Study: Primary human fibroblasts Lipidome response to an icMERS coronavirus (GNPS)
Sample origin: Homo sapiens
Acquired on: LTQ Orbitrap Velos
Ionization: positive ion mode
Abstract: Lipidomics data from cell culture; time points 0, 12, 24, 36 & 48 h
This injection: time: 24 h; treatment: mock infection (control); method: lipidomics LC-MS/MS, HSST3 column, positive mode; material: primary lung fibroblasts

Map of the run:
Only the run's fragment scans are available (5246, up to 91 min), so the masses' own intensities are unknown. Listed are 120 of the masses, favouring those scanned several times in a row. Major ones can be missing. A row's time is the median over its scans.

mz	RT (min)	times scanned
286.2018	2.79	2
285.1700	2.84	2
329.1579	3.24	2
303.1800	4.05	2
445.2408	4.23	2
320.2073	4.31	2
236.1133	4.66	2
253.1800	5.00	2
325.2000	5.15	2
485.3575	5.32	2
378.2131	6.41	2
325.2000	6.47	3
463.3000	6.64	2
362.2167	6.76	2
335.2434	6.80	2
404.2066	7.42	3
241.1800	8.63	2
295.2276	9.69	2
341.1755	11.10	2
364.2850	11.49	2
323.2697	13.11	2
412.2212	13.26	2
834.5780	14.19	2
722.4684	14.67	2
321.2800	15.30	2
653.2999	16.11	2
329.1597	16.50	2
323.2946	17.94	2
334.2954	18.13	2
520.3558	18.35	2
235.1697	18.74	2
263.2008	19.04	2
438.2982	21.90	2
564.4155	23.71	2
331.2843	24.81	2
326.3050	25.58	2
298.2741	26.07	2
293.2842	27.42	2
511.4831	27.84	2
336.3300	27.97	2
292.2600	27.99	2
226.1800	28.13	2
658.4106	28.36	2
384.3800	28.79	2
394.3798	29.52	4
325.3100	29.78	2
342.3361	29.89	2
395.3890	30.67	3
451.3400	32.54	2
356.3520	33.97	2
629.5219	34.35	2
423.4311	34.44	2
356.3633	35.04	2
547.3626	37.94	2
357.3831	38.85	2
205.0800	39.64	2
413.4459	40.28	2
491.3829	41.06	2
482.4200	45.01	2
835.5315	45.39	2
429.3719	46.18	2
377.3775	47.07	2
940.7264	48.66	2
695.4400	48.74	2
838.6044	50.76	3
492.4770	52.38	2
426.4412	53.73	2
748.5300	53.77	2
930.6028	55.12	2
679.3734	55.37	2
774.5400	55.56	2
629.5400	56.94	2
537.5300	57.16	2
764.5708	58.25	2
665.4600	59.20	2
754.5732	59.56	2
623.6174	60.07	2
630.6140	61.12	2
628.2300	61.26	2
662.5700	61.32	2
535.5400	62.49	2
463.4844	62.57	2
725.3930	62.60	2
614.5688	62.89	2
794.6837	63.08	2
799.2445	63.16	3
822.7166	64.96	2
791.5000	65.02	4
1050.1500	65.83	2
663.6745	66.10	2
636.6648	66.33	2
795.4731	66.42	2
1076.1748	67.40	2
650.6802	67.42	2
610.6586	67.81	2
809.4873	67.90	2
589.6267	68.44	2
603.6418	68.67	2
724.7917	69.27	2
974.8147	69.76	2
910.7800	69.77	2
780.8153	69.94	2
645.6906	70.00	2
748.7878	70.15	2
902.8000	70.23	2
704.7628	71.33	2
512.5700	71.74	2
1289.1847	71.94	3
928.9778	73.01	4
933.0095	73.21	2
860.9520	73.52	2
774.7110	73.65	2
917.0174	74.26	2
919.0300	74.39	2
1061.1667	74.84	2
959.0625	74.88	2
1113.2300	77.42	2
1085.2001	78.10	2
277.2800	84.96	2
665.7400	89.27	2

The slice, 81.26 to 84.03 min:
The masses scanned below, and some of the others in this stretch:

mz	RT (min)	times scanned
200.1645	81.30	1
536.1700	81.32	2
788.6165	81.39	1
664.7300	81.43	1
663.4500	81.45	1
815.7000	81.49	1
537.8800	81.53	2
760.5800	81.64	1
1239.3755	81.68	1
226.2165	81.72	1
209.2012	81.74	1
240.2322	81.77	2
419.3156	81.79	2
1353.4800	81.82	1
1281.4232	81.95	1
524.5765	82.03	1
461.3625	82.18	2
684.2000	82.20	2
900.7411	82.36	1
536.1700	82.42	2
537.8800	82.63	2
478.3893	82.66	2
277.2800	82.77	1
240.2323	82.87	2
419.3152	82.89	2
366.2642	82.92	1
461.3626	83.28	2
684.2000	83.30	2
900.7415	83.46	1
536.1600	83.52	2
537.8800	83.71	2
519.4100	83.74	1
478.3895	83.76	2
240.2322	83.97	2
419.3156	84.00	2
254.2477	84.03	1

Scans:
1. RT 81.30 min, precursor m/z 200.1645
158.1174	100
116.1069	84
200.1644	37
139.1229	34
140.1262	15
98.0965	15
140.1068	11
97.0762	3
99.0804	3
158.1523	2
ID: Ion C11H22NO2+, likely [M+H]+ of C11H21NO2; structure open. Confidence 0.74.
Fragment ions: m/z 98.0965 C6H12N+ loss of C5H10O2; m/z 116.1069 C6H14NO+ loss of C5H8O; m/z 140.1068 C8H14NO+ loss of C3H8O; m/z 158.1174 C8H16NO2+ loss of C3H6; m/z 200.1644 C11H22NO2+ (precursor)

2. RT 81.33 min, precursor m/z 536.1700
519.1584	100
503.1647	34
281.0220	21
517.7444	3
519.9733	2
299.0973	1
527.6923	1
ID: Likely siloxane background ion. This scan alone may not settle the call. Confidence 0.93.

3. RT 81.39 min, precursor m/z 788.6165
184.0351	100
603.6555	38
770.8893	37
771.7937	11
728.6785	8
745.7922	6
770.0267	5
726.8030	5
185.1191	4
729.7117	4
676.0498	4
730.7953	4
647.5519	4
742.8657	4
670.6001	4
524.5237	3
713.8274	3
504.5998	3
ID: Best ion formula, uncertain: C44H87NO8P+. Confidence 0.58.

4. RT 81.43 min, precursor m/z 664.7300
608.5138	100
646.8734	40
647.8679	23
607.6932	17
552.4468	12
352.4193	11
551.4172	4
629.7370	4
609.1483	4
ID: Likely inorganic or metal-containing ion. This scan alone may not settle the call. Confidence 0.78.

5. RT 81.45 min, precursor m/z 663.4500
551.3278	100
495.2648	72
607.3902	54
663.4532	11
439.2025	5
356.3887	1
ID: [M+H]+ of C42H63O4P; probably Tris(2,4-di-tert-butylphenyl)phosphate, CC(C)(C)c1ccc(OP(=O)(Oc2ccc(C(C)(C)C)cc2C(C)(C)C)Oc2ccc(C(C)(C)C)cc2C(C)(C)C)c(C(C)(C)C)c1 or a near isomer. Confidence 0.75. Likely class: Organic phosphoric acids and derivatives.
Fragment ions: m/z 439.2025 C26H32O4P+; m/z 495.2648 C30H40O4P+ loss of C12H24; m/z 551.3278 C34H48O4P+ loss of C8H16; m/z 607.3902 C38H56O4P+ loss of C4H8; m/z 663.4532 C42H64O4P+ (precursor)
Ranked candidates for C42H63O4P [M+H]+: Tris(2,4-di-tert-butylphenyl)phosphate, CC(C)(C)c1ccc(OP(=O)(Oc2ccc(C(C)(C)C)cc2C(C)(C)C)Oc2ccc(C(C)(C)C)cc2C(C)(C)C)c(C(C)(C)C)c1 0.49; tris(3,5-ditert-butylphenyl) phosphate, CC(C)(C)c1cc(OP(=O)(Oc2cc(C(C)(C)C)cc(C(C)(C)C)c2)Oc2cc(C(C)(C)C)cc(C(C)(C)C)c2)cc(C(C)(C)C)c1 0.04; none of these 0.47

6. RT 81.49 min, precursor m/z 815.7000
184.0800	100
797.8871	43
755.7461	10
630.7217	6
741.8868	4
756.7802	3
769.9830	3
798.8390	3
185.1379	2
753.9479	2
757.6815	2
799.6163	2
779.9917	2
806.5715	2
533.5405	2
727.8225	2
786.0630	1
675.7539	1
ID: Best ion formula, uncertain: C47H96N2O6P+. This scan alone may not settle the call.

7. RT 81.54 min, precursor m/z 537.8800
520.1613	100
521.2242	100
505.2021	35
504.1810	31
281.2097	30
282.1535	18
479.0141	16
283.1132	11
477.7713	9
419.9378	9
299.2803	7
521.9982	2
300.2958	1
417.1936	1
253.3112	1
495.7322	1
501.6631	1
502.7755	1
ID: Likely inorganic or metal-containing ion. This scan alone may not settle the call. Confidence 0.78.

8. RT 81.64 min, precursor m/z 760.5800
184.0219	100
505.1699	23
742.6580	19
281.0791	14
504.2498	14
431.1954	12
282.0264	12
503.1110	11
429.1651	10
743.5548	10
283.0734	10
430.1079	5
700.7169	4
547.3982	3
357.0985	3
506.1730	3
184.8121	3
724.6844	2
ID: Best ion formula, uncertain: C42H83NO8P+. This scan alone may not settle the call.

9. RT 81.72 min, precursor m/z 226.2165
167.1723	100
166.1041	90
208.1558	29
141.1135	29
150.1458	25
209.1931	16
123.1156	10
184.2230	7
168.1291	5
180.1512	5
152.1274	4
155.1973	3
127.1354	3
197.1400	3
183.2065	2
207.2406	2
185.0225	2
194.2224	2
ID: Best ion formula, uncertain: C14H28NO+. This scan alone may not settle the call. Much of the strong signal is not assigned to this ion.

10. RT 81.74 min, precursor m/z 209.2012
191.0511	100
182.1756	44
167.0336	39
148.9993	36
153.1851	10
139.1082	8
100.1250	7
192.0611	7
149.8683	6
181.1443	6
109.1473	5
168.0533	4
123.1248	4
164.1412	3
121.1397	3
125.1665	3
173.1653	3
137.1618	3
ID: Ion formula C13H25N2+; adduct and structure open. This scan alone may not settle the call. Much of the strong signal is not assigned to this ion.

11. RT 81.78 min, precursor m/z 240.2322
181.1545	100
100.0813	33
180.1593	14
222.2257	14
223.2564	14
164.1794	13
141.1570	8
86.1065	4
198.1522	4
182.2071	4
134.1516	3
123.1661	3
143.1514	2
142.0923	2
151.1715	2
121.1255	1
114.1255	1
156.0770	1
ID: Best ion formula, uncertain: C15H30NO+. This scan alone may not settle the call. Much of the strong signal is not assigned to this ion.

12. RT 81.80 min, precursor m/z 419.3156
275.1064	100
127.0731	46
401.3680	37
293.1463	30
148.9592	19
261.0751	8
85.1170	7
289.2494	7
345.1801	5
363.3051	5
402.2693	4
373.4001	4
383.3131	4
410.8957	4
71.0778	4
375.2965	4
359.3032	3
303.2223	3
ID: Best ion formula, uncertain: C26H43O4+. This scan alone may not settle the call. Much of the strong signal is not assigned to this ion.

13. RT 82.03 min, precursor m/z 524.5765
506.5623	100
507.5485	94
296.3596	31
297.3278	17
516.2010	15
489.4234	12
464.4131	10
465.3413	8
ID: Best ion formula, uncertain: C35H74NO+. Confidence 0.88.
Fragment ions: m/z 506.5623 C35H72N+ loss of H2O; m/z 507.5485 C35H71O+ loss of NH3
Ranked candidates for C35H73NO [M+H]+: N-heptadecyl-N-octadecylhydroxylamine, CCCCCCCCCCCCCCCCCCN(O)CCCCCCCCCCCCCCCCC 0.09; 18-(heptadecylamino)octadecan-7-ol, CCCCCCCCCCCCCCCCCNCCCCCCCCCCCC(O)CCCCCC 0.03; none of these 0.88

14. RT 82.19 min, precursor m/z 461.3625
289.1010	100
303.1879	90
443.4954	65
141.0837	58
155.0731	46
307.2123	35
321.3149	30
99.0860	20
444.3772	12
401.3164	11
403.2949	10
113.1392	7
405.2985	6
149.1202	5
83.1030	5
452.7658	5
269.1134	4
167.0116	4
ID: Best ion formula, uncertain: C29H49O4+. This scan alone may not settle the call. Much of the strong signal is not assigned to this ion.

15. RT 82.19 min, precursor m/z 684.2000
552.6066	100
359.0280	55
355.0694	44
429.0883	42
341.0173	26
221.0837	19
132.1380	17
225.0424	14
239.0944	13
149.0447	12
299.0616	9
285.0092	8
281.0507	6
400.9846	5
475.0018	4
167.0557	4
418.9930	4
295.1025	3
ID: Likely siloxane background ion. Confidence 0.95.

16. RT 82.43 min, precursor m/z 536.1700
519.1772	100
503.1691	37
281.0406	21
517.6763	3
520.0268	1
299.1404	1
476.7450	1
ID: Likely siloxane background ion. This scan alone may not settle the call. Confidence 0.93.

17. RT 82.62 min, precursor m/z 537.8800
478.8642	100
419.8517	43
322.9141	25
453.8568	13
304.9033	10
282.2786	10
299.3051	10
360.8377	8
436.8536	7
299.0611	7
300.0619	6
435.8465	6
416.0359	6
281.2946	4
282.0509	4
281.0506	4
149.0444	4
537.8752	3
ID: Likely inorganic or metal-containing ion. Confidence 0.80.

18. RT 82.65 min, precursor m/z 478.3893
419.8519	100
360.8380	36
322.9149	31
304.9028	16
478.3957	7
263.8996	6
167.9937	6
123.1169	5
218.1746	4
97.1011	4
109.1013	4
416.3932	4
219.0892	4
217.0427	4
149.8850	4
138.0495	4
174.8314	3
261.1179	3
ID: Best ion formula, uncertain: C29H52NO4+. This scan alone may not settle the call. Much of the strong signal is not assigned to this ion.

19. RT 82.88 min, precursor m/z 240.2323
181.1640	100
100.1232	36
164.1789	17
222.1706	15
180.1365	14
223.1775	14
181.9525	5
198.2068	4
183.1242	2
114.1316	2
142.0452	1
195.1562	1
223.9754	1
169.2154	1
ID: Best ion formula, uncertain: C15H30NO+. This scan alone may not settle the call. Much of the strong signal is not assigned to this ion.

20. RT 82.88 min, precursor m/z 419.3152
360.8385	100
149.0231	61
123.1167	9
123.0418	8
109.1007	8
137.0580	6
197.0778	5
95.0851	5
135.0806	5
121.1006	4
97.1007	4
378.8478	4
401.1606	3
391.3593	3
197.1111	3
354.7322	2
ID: Best ion formula, uncertain: C26H43O4+. This scan alone may not settle the call. Much of the strong signal is not assigned to this ion.

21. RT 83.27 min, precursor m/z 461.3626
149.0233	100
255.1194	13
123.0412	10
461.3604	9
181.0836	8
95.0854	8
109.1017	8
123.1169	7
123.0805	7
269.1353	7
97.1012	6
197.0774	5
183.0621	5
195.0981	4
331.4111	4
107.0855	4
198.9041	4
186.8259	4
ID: Ion C29H49O4+, likely [M+H]+ of C29H48O4; structure open. Confidence 0.91. Likely class: Benzene and substituted derivatives. This scan alone may not settle the call.
Fragment ions: m/z 95.0854 C7H11+; m/z 97.1012 C7H13+; m/z 109.1017 C8H13+; m/z 123.0805 C8H11O+; m/z 123.1169 C9H15+; m/z 149.0233 C8H5O3+; m/z 461.3604 C29H49O4+ (precursor)
Ranked candidates for C29H48O4 [M+H]+: 1-O-decyl 2-O-undecyl benzene-1,2-dicarboxylate, CCCCCCCCCCCOC(=O)c1ccccc1C(=O)OCCCCCCCCCC 0.21; 2-henicosoxycarbonylbenzoic acid, CCCCCCCCCCCCCCCCCCCCCOC(=O)c1ccccc1C(=O)O 0.10; none of these 0.69

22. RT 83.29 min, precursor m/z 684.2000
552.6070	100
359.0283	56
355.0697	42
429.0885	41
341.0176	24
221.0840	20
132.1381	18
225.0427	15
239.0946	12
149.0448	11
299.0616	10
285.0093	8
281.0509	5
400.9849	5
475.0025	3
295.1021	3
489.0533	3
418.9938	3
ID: Likely siloxane background ion. Confidence 0.95.

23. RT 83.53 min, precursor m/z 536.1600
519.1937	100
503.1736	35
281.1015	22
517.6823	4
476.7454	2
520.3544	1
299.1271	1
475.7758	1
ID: Likely siloxane background ion. This scan alone may not settle the call. Confidence 0.93.

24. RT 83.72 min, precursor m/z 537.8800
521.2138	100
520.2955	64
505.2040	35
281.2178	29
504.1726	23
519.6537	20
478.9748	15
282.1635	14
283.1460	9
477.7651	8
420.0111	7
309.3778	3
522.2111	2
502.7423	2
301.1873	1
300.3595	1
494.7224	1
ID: Likely inorganic or metal-containing ion. This scan alone may not settle the call. Confidence 0.78.

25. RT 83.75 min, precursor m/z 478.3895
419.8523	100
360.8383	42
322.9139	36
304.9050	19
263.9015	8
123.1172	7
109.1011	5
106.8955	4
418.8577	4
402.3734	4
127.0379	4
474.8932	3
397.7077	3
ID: Best ion formula, uncertain: C29H52NO4+. This scan alone may not settle the call. Much of the strong signal is not assigned to this ion.

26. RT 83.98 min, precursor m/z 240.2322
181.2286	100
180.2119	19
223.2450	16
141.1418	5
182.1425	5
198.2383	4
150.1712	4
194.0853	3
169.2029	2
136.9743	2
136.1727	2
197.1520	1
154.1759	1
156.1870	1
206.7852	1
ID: Best ion formula, uncertain: C15H30NO+. This scan alone may not settle the call. Much of the strong signal is not assigned to this ion.

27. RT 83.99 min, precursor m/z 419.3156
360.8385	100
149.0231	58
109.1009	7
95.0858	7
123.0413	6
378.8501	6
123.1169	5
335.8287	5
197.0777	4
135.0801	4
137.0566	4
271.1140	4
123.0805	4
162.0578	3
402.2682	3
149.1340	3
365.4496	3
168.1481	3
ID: Best ion formula, uncertain: C26H43O4+. This scan alone may not settle the call. Much of the strong signal is not assigned to this ion.

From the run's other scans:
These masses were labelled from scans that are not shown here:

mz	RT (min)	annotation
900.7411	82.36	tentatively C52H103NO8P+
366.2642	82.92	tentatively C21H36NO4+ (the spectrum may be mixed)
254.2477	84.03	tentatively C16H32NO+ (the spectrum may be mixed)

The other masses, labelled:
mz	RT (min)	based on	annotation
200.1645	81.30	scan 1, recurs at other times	probably C11H21NO2 [M+H]+ (perhaps background, or a peak's tail)
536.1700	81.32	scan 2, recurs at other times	probably a siloxane background ion (perhaps background, or a peak's tail)
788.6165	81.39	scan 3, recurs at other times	tentatively C44H87NO8P+ (perhaps background, or a peak's tail)
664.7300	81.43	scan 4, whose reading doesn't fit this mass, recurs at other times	unlabelled (perhaps background, or a peak's tail)
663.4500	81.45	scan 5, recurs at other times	likely Tris(2,4-di-tert-butylphenyl)phosphate or an isomer, C42H63O4P [M+H]+, usually a lab contaminant (perhaps background, or a peak's tail)
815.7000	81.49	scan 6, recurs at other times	tentatively C47H96N2O6P+ (perhaps background, or a peak's tail)
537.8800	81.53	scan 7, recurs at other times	probably an inorganic or metal-containing ion (perhaps background, or a peak's tail)
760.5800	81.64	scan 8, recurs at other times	tentatively C42H83NO8P+ (perhaps background, or a peak's tail)
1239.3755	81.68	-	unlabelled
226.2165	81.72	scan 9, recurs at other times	tentatively C14H28NO+ (the spectrum may be mixed) (perhaps background, or a peak's tail)
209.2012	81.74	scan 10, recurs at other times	probably C13H25N2+ (the spectrum may be mixed) (perhaps background, or a peak's tail)
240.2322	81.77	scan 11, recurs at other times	tentatively C15H30NO+ (the spectrum may be mixed) (perhaps background, or a peak's tail)
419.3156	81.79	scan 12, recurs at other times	tentatively C26H43O4+ (the spectrum may be mixed) (perhaps background, or a peak's tail)
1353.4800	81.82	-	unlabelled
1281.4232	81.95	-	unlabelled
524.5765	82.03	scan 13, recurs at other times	tentatively C35H74NO+ (perhaps background, or a peak's tail)
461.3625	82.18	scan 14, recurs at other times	tentatively C29H49O4+ (the spectrum may be mixed) (perhaps background, or a peak's tail)
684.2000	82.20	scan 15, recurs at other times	probably a siloxane background ion (perhaps background, or a peak's tail)
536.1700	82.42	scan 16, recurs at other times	probably a siloxane background ion (perhaps background, or a peak's tail)
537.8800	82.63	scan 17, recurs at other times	probably an inorganic or metal-containing ion (perhaps background, or a peak's tail)
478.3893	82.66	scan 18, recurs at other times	tentatively C29H52NO4+ (the spectrum may be mixed) (perhaps background, or a peak's tail)
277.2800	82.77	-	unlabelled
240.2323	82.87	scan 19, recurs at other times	tentatively C15H30NO+ (the spectrum may be mixed) (perhaps background, or a peak's tail)
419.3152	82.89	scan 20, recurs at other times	tentatively C26H43O4+ (the spectrum may be mixed) (perhaps background, or a peak's tail)
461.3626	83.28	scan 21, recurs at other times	probably C29H48O4 [M+H]+ (perhaps background, or a peak's tail)
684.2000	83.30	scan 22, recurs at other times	probably a siloxane background ion (perhaps background, or a peak's tail)
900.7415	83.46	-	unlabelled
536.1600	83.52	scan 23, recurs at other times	probably a siloxane background ion (perhaps background, or a peak's tail)
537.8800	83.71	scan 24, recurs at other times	probably an inorganic or metal-containing ion (perhaps background, or a peak's tail)
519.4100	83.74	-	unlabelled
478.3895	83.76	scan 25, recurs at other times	tentatively C29H52NO4+ (the spectrum may be mixed) (perhaps background, or a peak's tail)
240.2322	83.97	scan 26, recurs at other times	tentatively C15H30NO+ (the spectrum may be mixed) (perhaps background, or a peak's tail)
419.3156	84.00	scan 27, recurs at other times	tentatively C26H43O4+ (the spectrum may be mixed) (perhaps background, or a peak's tail)